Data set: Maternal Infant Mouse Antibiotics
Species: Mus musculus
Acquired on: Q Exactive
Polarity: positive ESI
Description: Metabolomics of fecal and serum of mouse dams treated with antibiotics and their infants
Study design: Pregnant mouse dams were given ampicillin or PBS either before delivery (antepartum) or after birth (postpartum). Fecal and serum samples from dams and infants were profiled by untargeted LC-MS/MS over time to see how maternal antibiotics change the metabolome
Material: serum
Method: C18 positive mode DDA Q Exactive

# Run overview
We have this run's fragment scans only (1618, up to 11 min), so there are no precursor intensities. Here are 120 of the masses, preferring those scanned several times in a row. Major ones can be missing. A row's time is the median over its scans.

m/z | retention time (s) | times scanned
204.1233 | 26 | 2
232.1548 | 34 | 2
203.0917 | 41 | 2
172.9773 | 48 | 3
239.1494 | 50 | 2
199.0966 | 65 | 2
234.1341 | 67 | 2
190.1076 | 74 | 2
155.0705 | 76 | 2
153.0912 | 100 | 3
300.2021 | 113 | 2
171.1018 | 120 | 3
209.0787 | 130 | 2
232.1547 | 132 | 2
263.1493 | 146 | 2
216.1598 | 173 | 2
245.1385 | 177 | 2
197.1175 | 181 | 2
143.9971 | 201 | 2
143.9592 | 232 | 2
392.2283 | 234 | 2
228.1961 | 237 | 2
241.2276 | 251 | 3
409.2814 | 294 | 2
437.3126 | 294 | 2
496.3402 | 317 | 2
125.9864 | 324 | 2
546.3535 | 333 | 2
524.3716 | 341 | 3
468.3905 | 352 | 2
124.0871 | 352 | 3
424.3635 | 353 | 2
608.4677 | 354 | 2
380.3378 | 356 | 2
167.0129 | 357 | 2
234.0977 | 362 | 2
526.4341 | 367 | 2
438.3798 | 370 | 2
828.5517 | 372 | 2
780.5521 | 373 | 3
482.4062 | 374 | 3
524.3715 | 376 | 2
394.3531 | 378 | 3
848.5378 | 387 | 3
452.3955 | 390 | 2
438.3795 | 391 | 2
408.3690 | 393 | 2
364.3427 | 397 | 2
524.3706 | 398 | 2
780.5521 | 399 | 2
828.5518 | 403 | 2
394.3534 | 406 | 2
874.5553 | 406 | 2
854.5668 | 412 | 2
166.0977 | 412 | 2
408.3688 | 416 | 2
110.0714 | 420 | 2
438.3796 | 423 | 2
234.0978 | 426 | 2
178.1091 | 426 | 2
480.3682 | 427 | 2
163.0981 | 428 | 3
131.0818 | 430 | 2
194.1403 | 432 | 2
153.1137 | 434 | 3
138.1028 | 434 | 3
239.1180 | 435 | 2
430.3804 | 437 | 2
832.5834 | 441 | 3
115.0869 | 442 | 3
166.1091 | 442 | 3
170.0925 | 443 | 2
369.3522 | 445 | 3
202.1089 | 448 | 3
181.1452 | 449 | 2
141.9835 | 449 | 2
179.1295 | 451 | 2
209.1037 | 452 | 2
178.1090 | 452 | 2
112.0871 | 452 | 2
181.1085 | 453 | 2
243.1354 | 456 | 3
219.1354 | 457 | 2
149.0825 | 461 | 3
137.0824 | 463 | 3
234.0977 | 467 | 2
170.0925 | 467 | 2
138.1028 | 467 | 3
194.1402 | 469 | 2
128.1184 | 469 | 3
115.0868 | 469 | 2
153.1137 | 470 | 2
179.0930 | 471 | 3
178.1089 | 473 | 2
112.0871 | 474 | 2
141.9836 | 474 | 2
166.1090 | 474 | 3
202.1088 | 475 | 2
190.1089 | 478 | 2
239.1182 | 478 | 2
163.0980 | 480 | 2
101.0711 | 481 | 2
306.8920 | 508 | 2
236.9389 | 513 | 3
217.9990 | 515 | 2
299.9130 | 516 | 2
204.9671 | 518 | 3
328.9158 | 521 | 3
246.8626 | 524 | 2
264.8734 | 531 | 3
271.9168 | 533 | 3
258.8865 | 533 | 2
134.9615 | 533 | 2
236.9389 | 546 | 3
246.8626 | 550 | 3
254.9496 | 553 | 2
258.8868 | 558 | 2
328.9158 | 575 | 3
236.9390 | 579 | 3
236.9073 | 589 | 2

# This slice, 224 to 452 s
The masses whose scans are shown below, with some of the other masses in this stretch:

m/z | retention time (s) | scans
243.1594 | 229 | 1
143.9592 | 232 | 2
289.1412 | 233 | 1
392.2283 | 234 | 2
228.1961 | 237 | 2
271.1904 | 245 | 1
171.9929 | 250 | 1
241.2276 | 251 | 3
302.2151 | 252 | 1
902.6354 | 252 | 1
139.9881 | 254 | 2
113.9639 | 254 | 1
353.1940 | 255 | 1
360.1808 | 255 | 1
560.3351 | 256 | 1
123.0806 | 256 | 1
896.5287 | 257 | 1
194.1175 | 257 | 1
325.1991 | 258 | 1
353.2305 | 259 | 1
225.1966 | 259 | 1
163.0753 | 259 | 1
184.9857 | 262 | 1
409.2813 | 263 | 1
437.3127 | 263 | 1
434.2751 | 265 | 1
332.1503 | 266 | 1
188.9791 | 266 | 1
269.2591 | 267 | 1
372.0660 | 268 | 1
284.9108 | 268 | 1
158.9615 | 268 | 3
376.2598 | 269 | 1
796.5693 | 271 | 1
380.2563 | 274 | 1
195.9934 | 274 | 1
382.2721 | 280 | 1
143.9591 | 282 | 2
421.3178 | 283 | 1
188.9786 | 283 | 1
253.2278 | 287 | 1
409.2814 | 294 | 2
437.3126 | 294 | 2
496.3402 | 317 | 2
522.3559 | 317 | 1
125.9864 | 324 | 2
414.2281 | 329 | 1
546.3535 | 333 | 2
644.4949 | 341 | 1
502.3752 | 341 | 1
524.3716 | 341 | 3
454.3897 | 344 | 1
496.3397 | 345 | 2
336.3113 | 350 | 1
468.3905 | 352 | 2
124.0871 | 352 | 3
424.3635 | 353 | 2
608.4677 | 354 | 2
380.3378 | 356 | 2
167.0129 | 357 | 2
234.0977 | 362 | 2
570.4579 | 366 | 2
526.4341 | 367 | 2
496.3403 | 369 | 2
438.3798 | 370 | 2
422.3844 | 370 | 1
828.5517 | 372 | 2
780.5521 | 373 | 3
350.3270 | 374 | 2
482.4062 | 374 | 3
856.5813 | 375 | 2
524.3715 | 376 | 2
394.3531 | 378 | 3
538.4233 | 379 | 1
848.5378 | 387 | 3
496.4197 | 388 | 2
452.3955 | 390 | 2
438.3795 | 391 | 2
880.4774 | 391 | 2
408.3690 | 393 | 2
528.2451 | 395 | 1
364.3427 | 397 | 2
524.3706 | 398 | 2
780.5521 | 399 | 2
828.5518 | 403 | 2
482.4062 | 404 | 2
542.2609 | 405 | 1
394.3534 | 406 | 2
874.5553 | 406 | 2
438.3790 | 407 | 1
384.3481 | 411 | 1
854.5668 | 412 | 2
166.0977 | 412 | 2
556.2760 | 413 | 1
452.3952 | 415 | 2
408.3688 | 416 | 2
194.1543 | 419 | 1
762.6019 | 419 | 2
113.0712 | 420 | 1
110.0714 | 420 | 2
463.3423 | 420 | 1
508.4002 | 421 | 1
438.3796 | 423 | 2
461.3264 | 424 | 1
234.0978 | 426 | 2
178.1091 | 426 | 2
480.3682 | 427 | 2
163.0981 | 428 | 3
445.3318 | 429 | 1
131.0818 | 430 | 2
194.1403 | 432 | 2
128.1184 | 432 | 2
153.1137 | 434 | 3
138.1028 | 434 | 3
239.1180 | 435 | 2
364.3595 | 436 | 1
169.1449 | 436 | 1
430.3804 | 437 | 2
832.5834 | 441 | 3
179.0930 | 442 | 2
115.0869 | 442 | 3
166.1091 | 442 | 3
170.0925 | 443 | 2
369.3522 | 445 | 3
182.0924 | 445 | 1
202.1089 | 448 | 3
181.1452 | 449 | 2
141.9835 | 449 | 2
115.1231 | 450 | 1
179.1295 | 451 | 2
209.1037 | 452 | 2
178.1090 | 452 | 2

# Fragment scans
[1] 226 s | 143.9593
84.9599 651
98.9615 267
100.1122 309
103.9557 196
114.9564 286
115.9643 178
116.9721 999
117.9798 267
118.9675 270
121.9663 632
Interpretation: Reads as inorganic or metal-containing ion. Confidence 0.80.

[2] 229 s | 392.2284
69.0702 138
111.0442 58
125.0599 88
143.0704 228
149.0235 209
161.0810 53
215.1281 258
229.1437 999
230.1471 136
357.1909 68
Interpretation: Likely formula C18H30O8 ([M+NH4]+, ion C18H34NO8+). Confidence 0.98.
Assigned peaks:
  69.0702 C5H9+
  111.0442 C6H7O2+
  125.0599 C7H9O2+
  143.0704 C7H11O3+
  149.0235 C8H5O3+
  161.0810 C7H13O4+
  215.1281 C11H19O4+
  229.1437 C12H21O4+
  357.1909 C18H29O7+ (H2O + NH3 lost)
Ranked candidates for C18H30O8 [M+NH4]+:
  CC(C)(COC(=O)CCCCCC(=O)O)COC(=O)CCCCC(=O)O (in silico) 17%
  CC(CCOC(=O)CCCCC(=O)O)CCOC(=O)CCCCC(=O)O 3%
  none of these 80%

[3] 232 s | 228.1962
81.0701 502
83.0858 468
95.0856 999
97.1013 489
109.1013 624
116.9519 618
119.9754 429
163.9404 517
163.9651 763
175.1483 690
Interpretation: The ion is C13H26NO2+. Confidence 0.99.
Assigned peaks:
  81.0701 C6H9+
  83.0858 C6H11+
  95.0856 C7H11+
  97.1013 C7H13+
  109.1013 C8H13+
  175.1483 C13H19+ (2 H2O + NH3 lost)

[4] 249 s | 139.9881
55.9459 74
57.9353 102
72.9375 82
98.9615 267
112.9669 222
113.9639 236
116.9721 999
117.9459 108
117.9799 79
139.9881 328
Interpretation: Reads as inorganic or metal-containing ion. Confidence 0.80.

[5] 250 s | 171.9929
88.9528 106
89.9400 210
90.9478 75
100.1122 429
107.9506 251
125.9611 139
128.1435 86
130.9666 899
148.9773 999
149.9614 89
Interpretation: Reads as inorganic or metal-containing ion. Confidence 0.80.

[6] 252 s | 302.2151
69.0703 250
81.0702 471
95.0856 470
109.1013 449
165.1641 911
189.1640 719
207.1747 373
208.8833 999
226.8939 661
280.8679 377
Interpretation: Best ion formula, uncertain: C16H32NO2S+. Confidence 0.81.
Assigned peaks:
  69.0703 C5H9+
  81.0702 C6H9+
  95.0856 C7H11+
  109.1013 C8H13+
  165.1641 C12H21+
  189.1640 C14H21+
  207.1747 C14H23O+

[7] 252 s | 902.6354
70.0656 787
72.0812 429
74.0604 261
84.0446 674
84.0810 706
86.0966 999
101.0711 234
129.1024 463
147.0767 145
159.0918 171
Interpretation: Low-mass fragments fit 159.0918 C10H11N2+, 147.0767 C5H11N2O3+, 129.1024 C6H13N2O+, 101.0711 C4H9N2O+, 86.0966 C5H12N+, 84.0810 C5H10N+, 84.0446 C4H6NO+, 74.0604 C3H8NO+, 72.0812 C4H10N+, 70.0656 C4H8N+. Formula: undetermined. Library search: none.

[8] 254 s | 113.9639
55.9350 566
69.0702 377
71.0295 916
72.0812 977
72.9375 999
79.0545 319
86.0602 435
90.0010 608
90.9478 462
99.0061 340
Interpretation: Formula: undetermined. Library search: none.

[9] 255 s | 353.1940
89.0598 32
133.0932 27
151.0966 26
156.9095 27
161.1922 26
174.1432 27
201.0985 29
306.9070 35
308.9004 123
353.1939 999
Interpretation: The ion is C17H30NaO6+. This ion alone may not settle the call.

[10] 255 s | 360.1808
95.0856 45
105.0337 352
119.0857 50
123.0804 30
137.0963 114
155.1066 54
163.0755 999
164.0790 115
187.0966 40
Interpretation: [M+NH4]+ of C20H22O5; best candidate, uncertain: Di(propylene glycol) dibenzoate, CC(COCC(C)OC(=O)c1ccccc1)OC(=O)c1ccccc1. Confidence 0.61.
Assigned peaks:
  95.0856 C7H11+
  105.0337 C7H5O+
  119.0857 C9H11+
  137.0963 C9H13O+
  155.1066 C9H15O2+
  163.0755 C10H11O2+
  187.0966 C9H15O4+
Ranked candidates for C20H22O5 [M+NH4]+:
  Di(propylene glycol) dibenzoate, CC(COCC(C)OC(=O)c1ccccc1)OC(=O)c1ccccc1 61%
  2-(2-benzoyloxypropoxy)propyl benzoate, CC(COC(=O)c1ccccc1)OCC(C)OC(=O)c1ccccc1 14%
  2-(1-benzoyloxypropan-2-yloxy)propyl benzoate, CC(COC(=O)c1ccccc1)OC(C)COC(=O)c1ccccc1 6%
  3-(3-benzoyloxypropoxy)propyl benzoate, O=C(OCCCOCCCOC(=O)c1ccccc1)c1ccccc1 4%
  none of these 15%

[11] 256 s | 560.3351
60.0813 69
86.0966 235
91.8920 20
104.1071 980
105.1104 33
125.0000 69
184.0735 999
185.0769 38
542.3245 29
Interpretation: Likely formula C28H50NO8P ([M+H]+, ion C28H51NO8P+). Confidence 0.98. Class: Glycerophospholipids.
Assigned peaks:
  60.0813 C3H10N+
  86.0966 C5H12N+
  104.1071 C5H14NO+
  125.0000 C2H6O4P+
  184.0735 C5H15NO4P+

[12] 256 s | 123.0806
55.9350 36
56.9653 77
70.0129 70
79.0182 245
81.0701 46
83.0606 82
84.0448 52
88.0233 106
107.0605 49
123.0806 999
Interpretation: Likely formula C8H10O ([M+H]+, ion C8H11O+).

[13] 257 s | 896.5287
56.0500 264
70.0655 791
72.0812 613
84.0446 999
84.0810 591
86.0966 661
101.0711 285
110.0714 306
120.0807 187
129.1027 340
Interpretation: Low-mass fragments fit 129.1027 C6H13N2O+, 120.0807 C8H10N+, 110.0714 C5H8N3+, 101.0711 C4H9N2O+, 86.0966 C5H12N+, 84.0810 C5H10N+, 84.0446 C4H6NO+, 72.0812 C4H10N+, 70.0655 C4H8N+, 56.0500 C3H6N+. Formula: undetermined. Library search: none.

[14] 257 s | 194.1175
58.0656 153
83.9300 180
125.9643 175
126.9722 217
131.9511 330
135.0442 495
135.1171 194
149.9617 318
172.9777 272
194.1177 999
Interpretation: The ion is C11H16NO2+. This scan alone may not settle the call.

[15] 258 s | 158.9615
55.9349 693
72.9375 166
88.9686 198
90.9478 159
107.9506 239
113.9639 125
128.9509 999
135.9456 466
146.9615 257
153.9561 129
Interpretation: Reads as salt cluster ion. Confidence 0.80.

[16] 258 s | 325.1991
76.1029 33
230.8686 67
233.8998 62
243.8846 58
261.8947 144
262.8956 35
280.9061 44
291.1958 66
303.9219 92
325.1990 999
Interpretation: The ion is C16H30NaO5+. This ion alone may not settle the call.

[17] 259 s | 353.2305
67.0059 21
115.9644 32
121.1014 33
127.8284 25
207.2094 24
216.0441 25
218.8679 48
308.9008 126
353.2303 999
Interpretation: Best ion formula, uncertain: C18H34NaO5+. This scan alone may not settle the call.

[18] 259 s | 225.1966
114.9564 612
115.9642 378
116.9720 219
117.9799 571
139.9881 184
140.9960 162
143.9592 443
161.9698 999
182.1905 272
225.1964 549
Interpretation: The ion is C13H25N2O+. This scan alone may not settle the call. Much of the strong signal is not assigned to this ion.

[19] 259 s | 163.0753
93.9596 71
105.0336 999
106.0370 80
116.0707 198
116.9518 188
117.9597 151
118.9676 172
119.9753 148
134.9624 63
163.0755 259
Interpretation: The ion is C10H11O2+. May be an in-source fragment. Confidence 0.97.
Assigned peaks:
  105.0336 C7H5O+ (C3H6O lost)
  163.0755 C10H11O2+ (precursor)

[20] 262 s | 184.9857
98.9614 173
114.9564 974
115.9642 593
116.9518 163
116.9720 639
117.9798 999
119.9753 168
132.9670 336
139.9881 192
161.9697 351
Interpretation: Reads as inorganic or metal-containing ion. Confidence 0.80.

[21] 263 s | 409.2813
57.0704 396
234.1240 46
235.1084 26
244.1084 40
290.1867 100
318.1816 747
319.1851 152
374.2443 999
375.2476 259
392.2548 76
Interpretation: Likely formula C21H33N3O4 ([M+NH4]+, ion C21H37N4O4+). Confidence 0.84.
Assigned peaks:
  57.0704 C4H9+
  234.1240 C12H16N3O2+
  290.1867 C16H24N3O2+
  374.2443 C21H32N3O3+ (H2O + NH3 lost)
  392.2548 C21H34N3O4+ (NH3 lost)
Ranked candidates for C21H33N3O4 [M+NH4]+:
  CC(C)(C)C(=O)Nc1cc(NC(=O)C(C)(C)C)c(O)c(NC(=O)C(C)(C)C)c1 (in silico) 19%
  none of these 81%

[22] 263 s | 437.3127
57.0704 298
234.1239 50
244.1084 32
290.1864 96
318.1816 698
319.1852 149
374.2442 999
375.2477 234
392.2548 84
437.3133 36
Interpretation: The ion is C23H41N4O4+. This scan alone may not settle the call. Confidence 0.91.
Assigned peaks:
  57.0704 C4H9+
  234.1239 C12H16N3O2+
  290.1864 C16H24N3O2+
  374.2442 C21H32N3O3+
  392.2548 C21H34N3O4+ (C2H7N lost)
  437.3133 C23H41N4O4+ (precursor)

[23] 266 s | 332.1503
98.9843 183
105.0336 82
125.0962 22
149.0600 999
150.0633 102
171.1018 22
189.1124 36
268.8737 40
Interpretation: [M+NH4]+ of C18H18O5; probably Diethylene glycol dibenzoate, O=C(OCCOCCOC(=O)c1ccccc1)c1ccccc1 or a near isomer. Confidence 0.87. Class: Benzene and substituted derivatives.
Assigned peaks:
  105.0336 C7H5O+
  149.0600 C9H9O2+
Ranked candidates for C18H18O5 [M+NH4]+:
  Diethylene glycol dibenzoate, O=C(OCCOCCOC(=O)c1ccccc1)c1ccccc1 47%
  none of these 53%

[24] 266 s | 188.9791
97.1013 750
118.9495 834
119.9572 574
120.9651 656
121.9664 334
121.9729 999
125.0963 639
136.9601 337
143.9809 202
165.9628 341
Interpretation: Reads as inorganic or metal-containing ion. Confidence 0.65.

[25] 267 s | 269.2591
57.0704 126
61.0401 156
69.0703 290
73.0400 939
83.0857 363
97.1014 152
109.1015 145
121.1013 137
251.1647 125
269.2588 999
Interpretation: Likely formula C16H32N2O ([M+H]+, ion C16H33N2O+). Confidence 0.78.
Assigned peaks:
  57.0704 C4H9+
  69.0703 C5H9+
  73.0400 C2H5N2O+
  83.0857 C6H11+
  97.1014 C7H13+
  109.1015 C8H13+
  121.1013 C9H13+
  269.2588 C16H33N2O+ (precursor)

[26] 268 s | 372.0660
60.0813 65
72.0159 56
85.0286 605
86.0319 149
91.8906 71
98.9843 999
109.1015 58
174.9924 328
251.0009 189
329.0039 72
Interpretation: Reads as inorganic or metal-containing ion. This scan alone may not settle the call. Confidence 0.78.

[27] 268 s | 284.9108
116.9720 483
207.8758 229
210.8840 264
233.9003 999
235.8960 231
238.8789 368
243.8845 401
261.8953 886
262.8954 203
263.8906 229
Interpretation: Reads as inorganic or metal-containing ion. Confidence 0.80.

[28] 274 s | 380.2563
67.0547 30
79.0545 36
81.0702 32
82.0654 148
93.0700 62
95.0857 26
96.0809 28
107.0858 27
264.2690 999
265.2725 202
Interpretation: Probably SPBP 18:1;O2, C18H38NO5P, as [M+H]+. Much of the strong signal is not assigned to this ion.

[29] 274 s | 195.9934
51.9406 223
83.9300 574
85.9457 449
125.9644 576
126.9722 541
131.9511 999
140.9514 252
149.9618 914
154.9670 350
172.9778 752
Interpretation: Reads as inorganic or metal-containing ion. Confidence 0.80.

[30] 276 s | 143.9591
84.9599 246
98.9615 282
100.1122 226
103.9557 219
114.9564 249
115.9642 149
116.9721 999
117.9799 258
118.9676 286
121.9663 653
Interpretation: Reads as inorganic or metal-containing ion. Confidence 0.80.

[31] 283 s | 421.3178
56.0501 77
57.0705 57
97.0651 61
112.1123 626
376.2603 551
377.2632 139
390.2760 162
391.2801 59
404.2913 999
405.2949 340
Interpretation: The ion is C23H41N4O3+. Confidence 0.90.
Assigned peaks:
  56.0501 C3H6N+
  57.0705 C4H9+
  97.0651 C6H9O+
  112.1123 C7H14N+
  376.2603 C21H34N3O3+ (C2H7N lost)
  390.2760 C22H36N3O3+ (CH5N lost)
  404.2913 C23H38N3O3+ (NH3 lost)

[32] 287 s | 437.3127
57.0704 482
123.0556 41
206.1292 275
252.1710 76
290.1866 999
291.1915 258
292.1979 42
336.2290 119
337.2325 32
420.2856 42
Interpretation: Best ion formula, uncertain: C23H41N4O4+. Confidence 0.73.
Assigned peaks:
  57.0704 C4H9+
  123.0556 C6H7N2O+
  206.1292 C11H16N3O+
  252.1710 C13H22N3O2+
  290.1866 C16H24N3O2+
  336.2290 C18H30N3O3+
  420.2856 C23H38N3O4+ (NH3 lost)

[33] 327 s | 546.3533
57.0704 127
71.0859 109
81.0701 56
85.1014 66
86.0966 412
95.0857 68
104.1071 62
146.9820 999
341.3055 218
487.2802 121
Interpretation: The ion is C26H54NNaO7P+. Confidence 1.00.
Assigned peaks:
  57.0704 C4H9+
  71.0859 C5H11+
  81.0701 C6H9+
  85.1014 C6H13+
  86.0966 C5H12N+
  95.0857 C7H11+
  104.1071 C5H14NO+
  146.9820 C2H5NaO4P+
  341.3055 C21H41O3+
  487.2802 C23H45NaO7P+ (C3H9N lost)

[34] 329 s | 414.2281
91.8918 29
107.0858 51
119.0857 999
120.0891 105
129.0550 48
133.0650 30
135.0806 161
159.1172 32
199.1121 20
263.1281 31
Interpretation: Likely formula C24H28O5 ([M+NH4]+, ion C24H32NO5+). Confidence 0.93.
Assigned peaks:
  107.0858 C8H11+
  119.0857 C9H11+
  129.0550 C6H9O3+
  135.0806 C9H11O+

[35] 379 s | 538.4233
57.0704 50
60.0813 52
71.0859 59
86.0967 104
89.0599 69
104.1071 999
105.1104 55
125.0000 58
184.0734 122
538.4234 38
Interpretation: The ion is C28H61NO6P+. Confidence 1.00. Class: Glycerophospholipids.
Assigned peaks:
  57.0704 C4H9+
  60.0813 C3H10N+
  71.0859 C5H11+
  86.0967 C5H12N+
  104.1071 C5H14NO+
  125.0000 C2H6O4P+
  184.0734 C5H15NO4P+
  538.4234 C28H61NO6P+ (precursor)

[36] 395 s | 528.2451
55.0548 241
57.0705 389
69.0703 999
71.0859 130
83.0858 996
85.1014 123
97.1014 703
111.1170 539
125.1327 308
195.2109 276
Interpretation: Best ion formula, uncertain: C26H42NO6S2+. Confidence 0.51.
Assigned peaks:
  55.0548 C4H7+
  57.0705 C4H9+
  69.0703 C5H9+
  71.0859 C5H11+
  83.0858 C6H11+
  85.1014 C6H13+
  97.1014 C7H13+
  111.1170 C8H15+
  125.1327 C9H17+
  195.2109 C14H27+

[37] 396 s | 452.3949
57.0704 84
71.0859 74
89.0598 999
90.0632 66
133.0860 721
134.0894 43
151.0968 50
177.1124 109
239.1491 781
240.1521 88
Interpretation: [M+NH4]+ of C24H50O6; probably CCCCCCCCCCCCCCOCCOCCOCCOCCOCCO or a near isomer. Confidence 0.74. Class: Organooxygen compounds.
Assigned peaks:
  57.0704 C4H9+
  71.0859 C5H11+
  151.0968 C6H15O4+
  239.1491 C10H23O6+

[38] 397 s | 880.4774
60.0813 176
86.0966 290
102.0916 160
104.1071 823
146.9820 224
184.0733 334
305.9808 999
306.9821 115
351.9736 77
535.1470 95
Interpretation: Low-mass fragments fit 104.1071 C5H14NO+, 102.0916 C5H12NO+, 86.0966 C5H12N+, 60.0813 C3H10N+. Formula: undetermined. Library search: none.

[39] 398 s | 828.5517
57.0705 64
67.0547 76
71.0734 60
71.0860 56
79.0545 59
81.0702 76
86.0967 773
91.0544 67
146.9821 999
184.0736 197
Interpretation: Probably PC 38:6, C46H80NO8P, as [M+Na]+. Confidence 0.82.
Assigned peaks:
  57.0705 C4H9+
  67.0547 C5H7+
  71.0860 C5H11+
  79.0545 C6H7+
  81.0702 C6H9+
  86.0967 C5H12N+
  91.0544 C7H7+
  146.9821 C2H5NaO4P+

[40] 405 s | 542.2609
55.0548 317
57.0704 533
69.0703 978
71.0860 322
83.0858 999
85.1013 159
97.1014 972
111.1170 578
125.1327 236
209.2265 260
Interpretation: Candidate ion formulas, none certain: C26H40NO11+, score 0.76. The first would be C26H36O11 as [M+NH4]+. Under C26H40NO11+: peaks explained: 209.2265 C15H29+, 125.1327 C9H17+, 111.1170 C8H15+, 97.1014 C7H13+, 85.1013 C6H13+, 83.0858 C6H11+, 71.0860 C5H11+, 69.0703 C5H9+, 57.0704 C4H9+, 55.0548 C4H7+. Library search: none.

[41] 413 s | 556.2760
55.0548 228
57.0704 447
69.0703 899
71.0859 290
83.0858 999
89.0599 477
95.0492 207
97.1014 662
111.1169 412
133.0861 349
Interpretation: Candidate ion formulas, none certain: C27H42NO11+, score 0.81. The first would be C27H38O11 as [M+NH4]+. Under C27H42NO11+: fragment formulas: 133.0861 C6H13O3+, 111.1169 C8H15+, 97.1014 C7H13+, 95.0492 C6H7O+, 89.0599 C4H9O2+, 83.0858 C6H11+, 71.0859 C5H11+, 69.0703 C5H9+, 57.0704 C4H9+, 55.0548 C4H7+. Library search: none.

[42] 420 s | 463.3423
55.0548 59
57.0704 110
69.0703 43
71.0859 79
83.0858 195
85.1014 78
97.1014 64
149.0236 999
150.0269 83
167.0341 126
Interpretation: The ion is C28H47O5+. Confidence 0.99.
Assigned peaks:
  55.0548 C4H7+
  57.0704 C4H9+
  69.0703 C5H9+
  71.0859 C5H11+
  83.0858 C6H11+
  85.1014 C6H13+
  97.1014 C7H13+
  149.0236 C8H5O3+
  167.0341 C8H7O4+

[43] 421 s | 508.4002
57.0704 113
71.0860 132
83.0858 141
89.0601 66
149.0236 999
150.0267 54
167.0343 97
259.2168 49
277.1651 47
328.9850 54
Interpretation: Best ion formula, uncertain: C30H54NO5+. Confidence 0.78.
Assigned peaks:
  57.0704 C4H9+
  71.0860 C5H11+
  83.0858 C6H11+
  149.0236 C8H5O3+
  167.0343 C8H7O4+

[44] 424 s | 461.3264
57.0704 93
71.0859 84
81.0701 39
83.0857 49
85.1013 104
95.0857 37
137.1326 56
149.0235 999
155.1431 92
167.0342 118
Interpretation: The ion is C28H45O5+. Confidence 0.98.
Assigned peaks:
  57.0704 C4H9+
  71.0859 C5H11+
  83.0857 C6H11+
  85.1013 C6H13+
  137.1326 C10H17+
  149.0235 C8H5O3+
  155.1431 C10H19O+
  167.0342 C8H7O4+

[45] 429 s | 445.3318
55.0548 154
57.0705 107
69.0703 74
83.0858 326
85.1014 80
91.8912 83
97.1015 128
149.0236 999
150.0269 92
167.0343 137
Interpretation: Likely formula C28H44O4 ([M+H]+, ion C28H45O4+). Confidence 0.83.
Assigned peaks:
  55.0548 C4H7+
  57.0705 C4H9+
  69.0703 C5H9+
  83.0858 C6H11+
  85.1014 C6H13+
  97.1015 C7H13+
  149.0236 C8H5O3+
  167.0343 C8H7O4+

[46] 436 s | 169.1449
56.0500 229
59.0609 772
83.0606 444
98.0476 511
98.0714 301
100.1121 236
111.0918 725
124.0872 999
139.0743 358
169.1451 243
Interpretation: The ion is C8H17N4+. Confidence 0.99.
Assigned peaks:
  56.0500 C3H6N+
  59.0609 C2H7N2+
  83.0606 C4H7N2+ (C4H10N2 lost)
  98.0714 C4H8N3+ (C4H9N lost)
  100.1121 C6H14N+ (C2H3N3 lost)
  111.0918 C6H11N2+ (C2H6N2 lost)
  124.0872 C6H10N3+ (C2H7N lost)
  169.1451 C8H17N4+ (precursor)

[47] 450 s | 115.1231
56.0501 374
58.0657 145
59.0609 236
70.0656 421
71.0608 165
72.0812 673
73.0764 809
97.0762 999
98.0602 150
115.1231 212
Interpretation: Likely formula C6H14N2 ([M+H]+, ion C6H15N2+). Confidence 0.95.
Assigned peaks:
  56.0501 C3H6N+ (C3H9N lost)
  58.0657 C3H8N+ (C3H7N lost)
  59.0609 C2H7N2+ (C4H8 lost)
  70.0656 C4H8N+ (C2H7N lost)
  71.0608 C3H7N2+ (C3H8 lost)
  72.0812 C4H10N+ (C2H5N lost)
  73.0764 C3H9N2+ (C3H6 lost)
  115.1231 C6H15N2+ (precursor)

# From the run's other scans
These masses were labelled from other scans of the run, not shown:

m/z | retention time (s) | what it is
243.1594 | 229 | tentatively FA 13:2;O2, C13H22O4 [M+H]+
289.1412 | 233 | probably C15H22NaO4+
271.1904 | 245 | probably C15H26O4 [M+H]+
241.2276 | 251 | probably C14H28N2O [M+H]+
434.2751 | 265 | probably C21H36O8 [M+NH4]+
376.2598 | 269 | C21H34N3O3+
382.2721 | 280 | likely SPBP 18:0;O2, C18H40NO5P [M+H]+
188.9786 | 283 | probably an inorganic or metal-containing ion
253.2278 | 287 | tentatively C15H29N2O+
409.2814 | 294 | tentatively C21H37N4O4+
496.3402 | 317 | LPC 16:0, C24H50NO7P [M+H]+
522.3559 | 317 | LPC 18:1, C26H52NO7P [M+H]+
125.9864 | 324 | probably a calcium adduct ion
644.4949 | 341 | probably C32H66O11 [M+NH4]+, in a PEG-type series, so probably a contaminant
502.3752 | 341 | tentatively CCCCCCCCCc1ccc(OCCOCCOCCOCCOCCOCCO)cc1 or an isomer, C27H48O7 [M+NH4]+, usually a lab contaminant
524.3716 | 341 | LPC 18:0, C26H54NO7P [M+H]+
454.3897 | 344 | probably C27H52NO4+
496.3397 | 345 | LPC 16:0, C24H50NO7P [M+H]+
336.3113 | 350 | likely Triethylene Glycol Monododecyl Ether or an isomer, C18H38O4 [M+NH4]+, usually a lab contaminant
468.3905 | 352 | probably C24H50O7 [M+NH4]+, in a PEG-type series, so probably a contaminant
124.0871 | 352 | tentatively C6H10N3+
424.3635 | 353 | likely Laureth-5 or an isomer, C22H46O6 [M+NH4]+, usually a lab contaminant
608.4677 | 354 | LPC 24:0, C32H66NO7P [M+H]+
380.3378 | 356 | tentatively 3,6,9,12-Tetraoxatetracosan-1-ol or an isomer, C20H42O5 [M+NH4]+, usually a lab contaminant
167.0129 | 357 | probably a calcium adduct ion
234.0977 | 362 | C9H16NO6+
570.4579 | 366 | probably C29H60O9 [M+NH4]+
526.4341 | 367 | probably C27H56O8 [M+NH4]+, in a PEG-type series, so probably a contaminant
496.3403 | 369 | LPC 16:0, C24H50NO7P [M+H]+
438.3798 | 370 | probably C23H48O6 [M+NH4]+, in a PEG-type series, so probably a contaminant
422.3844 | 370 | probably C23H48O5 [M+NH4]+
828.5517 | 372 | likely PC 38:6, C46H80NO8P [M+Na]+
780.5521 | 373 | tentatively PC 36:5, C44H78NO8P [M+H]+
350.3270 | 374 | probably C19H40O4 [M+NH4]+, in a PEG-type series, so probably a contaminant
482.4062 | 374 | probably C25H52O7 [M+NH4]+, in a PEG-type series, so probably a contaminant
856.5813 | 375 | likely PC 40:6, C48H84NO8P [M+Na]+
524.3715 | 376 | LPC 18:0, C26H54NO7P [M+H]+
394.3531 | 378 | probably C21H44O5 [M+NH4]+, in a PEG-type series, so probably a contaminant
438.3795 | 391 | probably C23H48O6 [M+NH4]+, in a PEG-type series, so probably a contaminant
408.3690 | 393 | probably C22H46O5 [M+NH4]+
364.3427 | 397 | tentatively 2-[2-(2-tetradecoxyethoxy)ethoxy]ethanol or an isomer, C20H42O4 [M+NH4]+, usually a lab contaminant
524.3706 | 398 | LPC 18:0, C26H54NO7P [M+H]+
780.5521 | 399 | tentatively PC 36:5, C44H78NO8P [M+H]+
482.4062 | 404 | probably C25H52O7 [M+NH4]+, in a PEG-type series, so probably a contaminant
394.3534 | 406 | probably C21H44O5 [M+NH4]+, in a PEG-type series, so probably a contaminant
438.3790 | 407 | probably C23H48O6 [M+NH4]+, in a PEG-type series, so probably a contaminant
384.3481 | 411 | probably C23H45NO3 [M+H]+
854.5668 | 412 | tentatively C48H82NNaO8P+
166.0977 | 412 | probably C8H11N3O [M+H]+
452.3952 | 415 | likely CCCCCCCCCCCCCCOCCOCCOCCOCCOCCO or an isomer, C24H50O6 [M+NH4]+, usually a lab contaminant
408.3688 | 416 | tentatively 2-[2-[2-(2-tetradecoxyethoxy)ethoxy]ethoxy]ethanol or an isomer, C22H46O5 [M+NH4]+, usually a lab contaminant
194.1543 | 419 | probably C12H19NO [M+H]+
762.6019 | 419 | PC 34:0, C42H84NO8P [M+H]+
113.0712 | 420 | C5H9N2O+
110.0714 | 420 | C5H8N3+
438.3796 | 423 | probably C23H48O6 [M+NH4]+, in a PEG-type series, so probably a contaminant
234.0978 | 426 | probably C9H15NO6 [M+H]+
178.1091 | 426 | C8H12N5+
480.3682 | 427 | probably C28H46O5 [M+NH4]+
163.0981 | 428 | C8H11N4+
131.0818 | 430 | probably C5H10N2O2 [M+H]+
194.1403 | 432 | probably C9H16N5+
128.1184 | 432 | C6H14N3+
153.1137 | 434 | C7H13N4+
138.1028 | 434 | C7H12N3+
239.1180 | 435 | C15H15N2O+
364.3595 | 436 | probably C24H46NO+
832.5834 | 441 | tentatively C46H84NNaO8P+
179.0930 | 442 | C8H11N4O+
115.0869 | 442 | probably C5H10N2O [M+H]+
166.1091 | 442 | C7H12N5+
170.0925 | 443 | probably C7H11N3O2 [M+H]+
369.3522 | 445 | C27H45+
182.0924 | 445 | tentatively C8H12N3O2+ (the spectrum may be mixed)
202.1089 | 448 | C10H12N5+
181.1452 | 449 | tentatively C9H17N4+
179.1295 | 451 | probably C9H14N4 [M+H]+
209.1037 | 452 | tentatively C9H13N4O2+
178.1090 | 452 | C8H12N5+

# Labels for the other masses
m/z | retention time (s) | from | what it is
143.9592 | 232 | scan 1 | probably an inorganic or metal-containing ion
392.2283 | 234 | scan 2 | probably C18H30O8 [M+NH4]+
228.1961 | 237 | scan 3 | C13H26NO2+
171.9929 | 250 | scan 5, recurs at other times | probably an inorganic or metal-containing ion (perhaps background, or a peak's tail)
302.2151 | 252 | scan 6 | tentatively C16H32NO2S+
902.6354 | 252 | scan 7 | unknown
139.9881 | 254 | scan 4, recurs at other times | probably an inorganic or metal-containing ion (perhaps background, or a peak's tail)
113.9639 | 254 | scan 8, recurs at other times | unknown (perhaps background, or a peak's tail)
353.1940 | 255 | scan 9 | probably C17H30NaO6+
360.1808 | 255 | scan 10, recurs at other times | tentatively Di(propylene glycol) dibenzoate, C20H22O5 [M+NH4]+, usually a lab contaminant (perhaps background, or a peak's tail)
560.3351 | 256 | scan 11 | probably C28H50NO8P [M+H]+
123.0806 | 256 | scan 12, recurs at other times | probably C8H10O [M+H]+ (perhaps background, or a peak's tail)
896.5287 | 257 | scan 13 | unknown
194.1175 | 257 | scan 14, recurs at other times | probably C11H16NO2+ (perhaps background, or a peak's tail)
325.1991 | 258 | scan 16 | probably C16H30NaO5+
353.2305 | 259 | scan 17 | tentatively C18H34NaO5+
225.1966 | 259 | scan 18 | probably C13H25N2O+ (the spectrum may be mixed)
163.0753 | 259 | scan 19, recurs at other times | C10H11O2+ (perhaps background, or a peak's tail)
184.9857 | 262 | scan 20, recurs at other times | probably an inorganic or metal-containing ion (perhaps background, or a peak's tail)
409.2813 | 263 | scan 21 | probably C21H33N3O4 [M+NH4]+
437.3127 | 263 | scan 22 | probably C23H41N4O4+
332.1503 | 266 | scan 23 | likely Diethylene glycol dibenzoate or an isomer, C18H18O5 [M+NH4]+, usually a lab contaminant
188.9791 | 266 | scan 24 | probably an inorganic or metal-containing ion
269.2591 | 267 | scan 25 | probably C16H32N2O [M+H]+
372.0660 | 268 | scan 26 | probably an inorganic or metal-containing ion
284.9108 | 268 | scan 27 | probably an inorganic or metal-containing ion
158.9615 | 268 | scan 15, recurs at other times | probably a salt cluster ion (perhaps background, or a peak's tail)
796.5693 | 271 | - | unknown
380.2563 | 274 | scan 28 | likely SPBP 18:1;O2, C18H38NO5P [M+H]+ (the spectrum may be mixed)
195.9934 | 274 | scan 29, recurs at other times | probably an inorganic or metal-containing ion (perhaps background, or a peak's tail)
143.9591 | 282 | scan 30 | probably an inorganic or metal-containing ion
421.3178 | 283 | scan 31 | C23H41N4O3+
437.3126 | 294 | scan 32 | tentatively C23H41N4O4+
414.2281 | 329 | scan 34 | probably C24H28O5 [M+NH4]+
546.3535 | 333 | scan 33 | C26H54NNaO7P+
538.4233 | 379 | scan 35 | C28H61NO6P+
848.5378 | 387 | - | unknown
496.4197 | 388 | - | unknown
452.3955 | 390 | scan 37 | likely CCCCCCCCCCCCCCOCCOCCOCCOCCOCCO or an isomer, C24H50O6 [M+NH4]+, usually a lab contaminant
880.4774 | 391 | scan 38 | unknown
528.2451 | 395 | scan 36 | tentatively C26H42NO6S2+
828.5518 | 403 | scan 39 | likely PC 38:6, C46H80NO8P [M+Na]+
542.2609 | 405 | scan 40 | unknown
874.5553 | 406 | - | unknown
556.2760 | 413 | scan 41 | unknown
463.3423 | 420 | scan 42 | C28H47O5+
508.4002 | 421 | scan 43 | tentatively C30H54NO5+
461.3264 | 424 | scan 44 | C28H45O5+
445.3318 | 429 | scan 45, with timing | probably [M+H-H2O]+ of the molecule that gives 480.3682 (C28H46O5)
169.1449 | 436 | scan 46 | C8H17N4+
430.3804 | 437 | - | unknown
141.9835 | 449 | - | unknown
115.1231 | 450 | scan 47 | probably C6H14N2 [M+H]+

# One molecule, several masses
- At 427 s, 2 masses probably come from one molecule, C28H46O5: 480.3682 [M+NH4]+ and 445.3318 [M+H-H2O]+.